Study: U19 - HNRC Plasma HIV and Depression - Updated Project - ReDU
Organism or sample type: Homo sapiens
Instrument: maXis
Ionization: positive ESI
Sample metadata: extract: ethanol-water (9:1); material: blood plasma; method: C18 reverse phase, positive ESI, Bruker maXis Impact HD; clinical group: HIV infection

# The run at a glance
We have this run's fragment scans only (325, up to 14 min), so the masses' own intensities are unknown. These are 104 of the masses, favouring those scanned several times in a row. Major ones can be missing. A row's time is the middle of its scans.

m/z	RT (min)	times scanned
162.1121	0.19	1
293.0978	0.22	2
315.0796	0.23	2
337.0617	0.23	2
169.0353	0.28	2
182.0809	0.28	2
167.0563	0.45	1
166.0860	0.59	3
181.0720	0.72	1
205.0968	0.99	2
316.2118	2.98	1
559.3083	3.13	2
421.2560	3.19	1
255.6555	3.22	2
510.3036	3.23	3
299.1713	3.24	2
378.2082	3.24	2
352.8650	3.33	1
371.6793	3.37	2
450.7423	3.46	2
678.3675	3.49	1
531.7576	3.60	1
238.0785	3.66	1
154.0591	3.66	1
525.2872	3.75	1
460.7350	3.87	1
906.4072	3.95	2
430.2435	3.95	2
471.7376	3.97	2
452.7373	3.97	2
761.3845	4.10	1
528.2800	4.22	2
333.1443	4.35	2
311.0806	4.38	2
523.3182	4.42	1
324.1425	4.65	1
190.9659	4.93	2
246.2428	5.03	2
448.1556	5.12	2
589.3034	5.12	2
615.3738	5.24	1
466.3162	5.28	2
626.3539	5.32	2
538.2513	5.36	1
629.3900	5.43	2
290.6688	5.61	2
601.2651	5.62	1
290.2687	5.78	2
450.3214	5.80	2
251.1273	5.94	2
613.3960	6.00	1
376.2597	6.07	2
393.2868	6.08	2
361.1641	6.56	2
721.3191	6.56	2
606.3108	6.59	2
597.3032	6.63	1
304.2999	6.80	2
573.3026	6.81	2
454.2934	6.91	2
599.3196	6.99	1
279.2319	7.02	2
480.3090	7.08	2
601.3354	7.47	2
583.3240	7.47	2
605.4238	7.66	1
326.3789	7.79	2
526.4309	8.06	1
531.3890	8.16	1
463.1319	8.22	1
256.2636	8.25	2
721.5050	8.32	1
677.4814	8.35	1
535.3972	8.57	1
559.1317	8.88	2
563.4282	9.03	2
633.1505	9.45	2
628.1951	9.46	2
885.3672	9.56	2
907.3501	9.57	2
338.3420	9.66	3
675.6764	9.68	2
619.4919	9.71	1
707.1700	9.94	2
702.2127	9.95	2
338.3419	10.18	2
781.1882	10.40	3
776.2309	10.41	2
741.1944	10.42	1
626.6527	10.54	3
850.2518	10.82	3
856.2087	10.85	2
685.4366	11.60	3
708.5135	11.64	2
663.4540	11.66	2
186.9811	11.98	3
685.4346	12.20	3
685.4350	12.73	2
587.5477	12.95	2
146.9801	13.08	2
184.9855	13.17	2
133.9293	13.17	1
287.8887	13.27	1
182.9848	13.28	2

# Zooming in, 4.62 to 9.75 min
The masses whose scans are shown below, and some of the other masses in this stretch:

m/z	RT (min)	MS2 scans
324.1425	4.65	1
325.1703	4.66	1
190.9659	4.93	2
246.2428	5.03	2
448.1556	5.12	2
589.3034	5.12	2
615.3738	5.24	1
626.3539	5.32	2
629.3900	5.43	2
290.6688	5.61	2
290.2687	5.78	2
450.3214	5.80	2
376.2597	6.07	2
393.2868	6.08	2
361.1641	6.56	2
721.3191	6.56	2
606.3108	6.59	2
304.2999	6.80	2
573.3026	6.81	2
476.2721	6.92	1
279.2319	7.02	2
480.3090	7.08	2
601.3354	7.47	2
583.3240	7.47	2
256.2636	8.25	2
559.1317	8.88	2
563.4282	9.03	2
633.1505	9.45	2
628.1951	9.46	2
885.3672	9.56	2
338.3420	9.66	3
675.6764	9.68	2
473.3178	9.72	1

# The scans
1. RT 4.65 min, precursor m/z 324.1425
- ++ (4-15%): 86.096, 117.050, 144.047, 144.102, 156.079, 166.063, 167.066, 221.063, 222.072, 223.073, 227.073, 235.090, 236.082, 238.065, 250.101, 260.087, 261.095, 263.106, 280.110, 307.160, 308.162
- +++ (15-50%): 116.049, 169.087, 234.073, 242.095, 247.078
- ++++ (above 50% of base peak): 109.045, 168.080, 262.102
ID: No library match. No confident formula. By mass alone: 144.102 C7H14NO2+, 116.049 C8H6N+, 86.096 C5H12N+.

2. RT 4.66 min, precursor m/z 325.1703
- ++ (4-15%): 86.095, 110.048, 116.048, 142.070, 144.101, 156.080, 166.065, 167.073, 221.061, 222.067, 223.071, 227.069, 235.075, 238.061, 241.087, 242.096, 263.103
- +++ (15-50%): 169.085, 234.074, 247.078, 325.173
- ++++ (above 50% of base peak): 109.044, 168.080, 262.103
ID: [M+H]+ of C20H21FN2O, probably Citalopram, CN(C)CCCC1(c2ccc(F)cc2)OCc2cc(C#N)ccc21. Class: Benzene and substituted derivatives.
Chance of each structure for C20H21FN2O [M+H]+:
Citalopram, CN(C)CCCC1(c2ccc(F)cc2)OCc2cc(C#N)ccc21 (83%)
other (17%)
Assigned peaks:
325.173: C20H22FN2O+ precursor
262.103: C18H13FN+
247.078: C17H10FN+•
168.080: C12H10N+ (C8H12FNO lost)
156.080: C11H10N+ (C9H12FNO lost)
116.048: C8H6N+
109.044: C7H6F+ fluorobenzyl
86.095: C5H12N+ from *CCCN(C)C

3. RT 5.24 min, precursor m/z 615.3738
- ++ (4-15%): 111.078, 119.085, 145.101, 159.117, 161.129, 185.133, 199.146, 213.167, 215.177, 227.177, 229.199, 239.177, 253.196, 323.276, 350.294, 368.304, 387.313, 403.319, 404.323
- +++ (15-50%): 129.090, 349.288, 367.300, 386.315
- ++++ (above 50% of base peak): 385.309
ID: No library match. No confident formula. By mass alone: 159.117 C12H15+, 145.101 C11H13+.

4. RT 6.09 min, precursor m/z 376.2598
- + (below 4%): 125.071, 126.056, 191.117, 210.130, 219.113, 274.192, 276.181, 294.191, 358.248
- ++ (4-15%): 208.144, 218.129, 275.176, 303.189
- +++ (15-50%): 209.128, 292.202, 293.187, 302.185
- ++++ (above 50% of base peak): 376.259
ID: [M+H]+ of C21H33N3O3, probably CC(C)(C)C(=O)Nc1cc(NC(=O)C(C)(C)C)cc(NC(=O)C(C)(C)C)c1. Class: Benzene and substituted derivatives.
Chance of each structure for C21H33N3O3 [M+H]+:
CC(C)(C)C(=O)Nc1cc(NC(=O)C(C)(C)C)cc(NC(=O)C(C)(C)C)c1 (71%)
other (29%)
Assigned peaks:
376.259: C21H34N3O3+ precursor
358.248: C21H32N3O2+ (H2O lost)
302.185: C17H24N3O2+ (C4H10O lost)
293.187: C16H25N2O3+ (C5H9N lost)
292.202: C16H26N3O2+ from *Nc1cc(NC(=O)C(C)(C)C)cc(NC(=O)C(C)(C)C)c1
275.176: C16H23N2O2+ from *c1cc(NC(=O)C(C)(C)C)cc(NC(=O)C(C)(C)C)c1
219.113: C12H15N2O2+ (C9H19NO lost)
218.129: C12H16N3O+ (C9H18O2 lost)
209.128: C11H17N2O2+ (C10H17NO lost)
208.144: C11H18N3O+ (C10H16O2 lost)
191.117: C11H15N2O+ (C10H19NO2 lost)
125.071: C6H9N2O+

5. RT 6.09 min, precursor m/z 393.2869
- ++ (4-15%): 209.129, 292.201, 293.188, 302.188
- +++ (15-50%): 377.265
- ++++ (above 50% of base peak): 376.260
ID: Elutes with scan 4, and together they fit one molecule, C21H33N3O3, as [M+H]+ there and [M+NH4]+ here. Tentatively CC(C)(C)C(=O)Nc1cc(NC(=O)C(C)(C)C)cc(NC(=O)C(C)(C)C)c1 (C21H33N3O3, [M+NH4]+). Class: Benzene and substituted derivatives.
Chance of each structure for C21H33N3O3 [M+NH4]+:
CC(C)(C)C(=O)Nc1cc(NC(=O)C(C)(C)C)cc(NC(=O)C(C)(C)C)c1 (67%)
N-[3,5-bis(2-methylbutanoylamino)phenyl]-2-methylbutanamide, CCC(C)C(=O)Nc1cc(NC(=O)C(C)CC)cc(NC(=O)C(C)CC)c1 (5%)
other (28%)
Assigned peaks:
376.260: C21H34N3O3+ (NH3 lost)
302.188: C19H26O3+•
292.201: C16H26N3O2+ (C5H11NO lost)

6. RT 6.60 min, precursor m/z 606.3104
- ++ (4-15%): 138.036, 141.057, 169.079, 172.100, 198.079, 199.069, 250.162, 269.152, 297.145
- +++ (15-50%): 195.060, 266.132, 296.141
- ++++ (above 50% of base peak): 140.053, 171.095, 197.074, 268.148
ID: [M+H]+ of C33H43N5O4S, probably CC(C)c1nc(CN(C)C(=O)NC(C(=O)NC(Cc2ccccc2)CC2OC(=O)NC2Cc2ccccc2)C(C)C)cs1. Class: Carboxylic acids and derivatives.
Chance of each structure for C33H43N5O4S [M+H]+:
CC(C)c1nc(CN(C)C(=O)NC(C(=O)NC(Cc2ccccc2)CC2OC(=O)NC2Cc2ccccc2)C(C)C)cs1 (77%)
other (23%)
Assigned peaks:
296.141: C14H22N3O2S+ from *C(=O)C(NC(=O)N(C)Cc1csc(C(C)C)n1)C(C)C
268.148: C13H22N3OS+ from *C(NC(=O)N(C)Cc1csc(C(C)C)n1)C(C)C
266.132: C13H20N3OS+
250.162: C15H24NS+
197.074: C9H13N2OS+ from *C(=O)N(C)Cc1csc(C(C)C)n1
171.095: C8H15N2S+ from *N(C)Cc1csc(C(C)C)n1
169.079: C8H13N2S+ from *N(C)Cc1csc(C(C)C)n1
140.053: C7H10NS+ from *Cc1csc(C(C)C)n1
138.036: C7H8NS+

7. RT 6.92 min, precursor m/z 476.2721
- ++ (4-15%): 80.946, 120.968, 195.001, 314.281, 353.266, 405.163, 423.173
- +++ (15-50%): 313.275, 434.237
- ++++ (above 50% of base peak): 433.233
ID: Likely the lipid LPE 16:0 (C21H44NO7P, [M+Na]+).
Assigned peaks:
433.233: C19H39NaO7P+ (C2H5N lost)
353.266: C19H38NaO4+ (C2H6NO3P lost)
120.968: C2H2O4P+

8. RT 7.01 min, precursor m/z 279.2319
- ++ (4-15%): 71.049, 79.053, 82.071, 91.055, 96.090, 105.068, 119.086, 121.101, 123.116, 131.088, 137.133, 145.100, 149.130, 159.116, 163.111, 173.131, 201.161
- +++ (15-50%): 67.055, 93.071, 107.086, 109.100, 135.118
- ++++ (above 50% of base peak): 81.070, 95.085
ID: Ion formula C18H31O2+; adduct and structure open. Class: Fatty Acyls. A better scan would help confirm this.
Assigned peaks:
163.111: C11H15O+ (C7H16O lost)
145.100: C11H13+
123.116: C9H15+ (C9H16O2 lost)
121.101: C9H13+ (C9H18O2 lost)
119.086: C9H11+ (C9H20O2 lost)
109.100: C8H13+ (C10H18O2 lost)
107.086: C8H11+ (C10H20O2 lost)
95.085: C7H11+ (C11H20O2 lost)
81.070: C6H9+ (C12H22O2 lost)
79.053: C6H7+
71.049: C4H7O+

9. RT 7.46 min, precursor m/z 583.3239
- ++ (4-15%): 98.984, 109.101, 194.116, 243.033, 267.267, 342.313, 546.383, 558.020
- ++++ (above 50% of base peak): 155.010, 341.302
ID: Likely the lipid LPI 18:0 (C27H53O12P, [M+H-H2O]+).
Assigned peaks:
267.267: C18H35O+
155.010: C3H8O5P+
109.101: C8H13+
98.984: H4O4P+

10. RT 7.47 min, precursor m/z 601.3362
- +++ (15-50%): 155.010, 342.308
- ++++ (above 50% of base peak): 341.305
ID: Elutes with scan 9, and together they fit one molecule, C27H53O12P, as [M+H-H2O]+ there and [M+H]+ here. Likely the lipid LPI 18:0 (C27H53O12P, [M+H]+).
Assigned peaks:
341.305: C21H41O3+
155.010: C3H8O5P+

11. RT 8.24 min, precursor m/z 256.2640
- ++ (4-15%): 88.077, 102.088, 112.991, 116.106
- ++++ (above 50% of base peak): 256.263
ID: C16H34NO+; most likely C16H33NO as [M+H]+. No structure assigned.

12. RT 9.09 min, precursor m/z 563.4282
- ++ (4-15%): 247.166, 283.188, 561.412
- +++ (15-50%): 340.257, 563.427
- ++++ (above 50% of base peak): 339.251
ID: Ion formula probably C32H60NaO6+.
Assigned peaks:
563.427: C32H60NaO6+ precursor
283.188: C14H28NaO4+
247.166: C14H24NaO2+

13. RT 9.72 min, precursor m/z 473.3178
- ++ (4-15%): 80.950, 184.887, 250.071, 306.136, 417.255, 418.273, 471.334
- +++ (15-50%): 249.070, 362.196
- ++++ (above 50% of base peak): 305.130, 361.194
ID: C29H46O3P+; most likely C29H45O3P as [M+H]+. No structure assigned.

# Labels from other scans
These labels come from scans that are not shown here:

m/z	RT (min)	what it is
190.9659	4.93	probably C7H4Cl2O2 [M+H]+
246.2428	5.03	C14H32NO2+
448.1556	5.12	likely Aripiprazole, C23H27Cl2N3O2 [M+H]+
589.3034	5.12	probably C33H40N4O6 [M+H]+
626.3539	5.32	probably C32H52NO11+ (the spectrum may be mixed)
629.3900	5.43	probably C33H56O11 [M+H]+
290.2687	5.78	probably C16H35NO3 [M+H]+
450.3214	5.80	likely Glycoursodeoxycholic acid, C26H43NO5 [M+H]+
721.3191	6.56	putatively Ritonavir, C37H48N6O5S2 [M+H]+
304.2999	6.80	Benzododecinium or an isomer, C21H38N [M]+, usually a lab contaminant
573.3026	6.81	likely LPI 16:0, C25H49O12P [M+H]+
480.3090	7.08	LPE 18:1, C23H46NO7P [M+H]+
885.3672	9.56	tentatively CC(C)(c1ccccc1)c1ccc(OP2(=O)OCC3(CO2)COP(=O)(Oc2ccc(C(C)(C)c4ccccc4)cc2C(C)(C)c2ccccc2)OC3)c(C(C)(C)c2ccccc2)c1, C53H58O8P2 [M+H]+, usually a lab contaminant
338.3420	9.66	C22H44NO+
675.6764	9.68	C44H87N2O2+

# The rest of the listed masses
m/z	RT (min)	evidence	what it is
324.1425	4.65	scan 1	not assigned
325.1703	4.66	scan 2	likely Citalopram, C20H21FN2O [M+H]+
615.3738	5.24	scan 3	not assigned
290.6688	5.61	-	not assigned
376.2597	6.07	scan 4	likely CC(C)(C)C(=O)Nc1cc(NC(=O)C(C)(C)C)cc(NC(=O)C(C)(C)C)c1, C21H33N3O3 [M+H]+, usually a lab contaminant
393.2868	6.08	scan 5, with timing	probably [M+NH4]+ of the molecule that gives 376.2597 (C21H33N3O3), usually a lab contaminant
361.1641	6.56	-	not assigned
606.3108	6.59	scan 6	likely CC(C)c1nc(CN(C)C(=O)NC(C(=O)NC(Cc2ccccc2)CC2OC(=O)NC2Cc2ccccc2)C(C)C)cs1, C33H43N5O4S [M+H]+
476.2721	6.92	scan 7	likely LPE 16:0, C21H44NO7P [M+Na]+
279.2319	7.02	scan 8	probably C18H31O2+
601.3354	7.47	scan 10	likely LPI 18:0, C27H53O12P [M+H]+
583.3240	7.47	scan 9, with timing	probably [M+H-H2O]+ of the molecule that gives 601.3354 (likely LPI 18:0)
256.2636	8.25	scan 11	probably C16H33NO [M+H]+
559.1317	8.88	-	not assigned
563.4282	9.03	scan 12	tentatively C32H60NaO6+
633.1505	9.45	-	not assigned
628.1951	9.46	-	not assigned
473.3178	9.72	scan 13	probably C29H45O3P [M+H]+

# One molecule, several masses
- At 6.07 min, 2 masses probably come from one molecule, likely CC(C)(C)C(=O)Nc1cc(NC(=O)C(C)(C)C)cc(NC(=O)C(C)(C)C)c1 (C21H33N3O3), usually a lab contaminant: 376.2597 [M+H]+ and 393.2868 [M+NH4]+.
- At 7.47 min, 2 masses probably come from one molecule, likely LPI 18:0 (C27H53O12P): 601.3354 [M+H]+ and 583.3240 [M+H-H2O]+.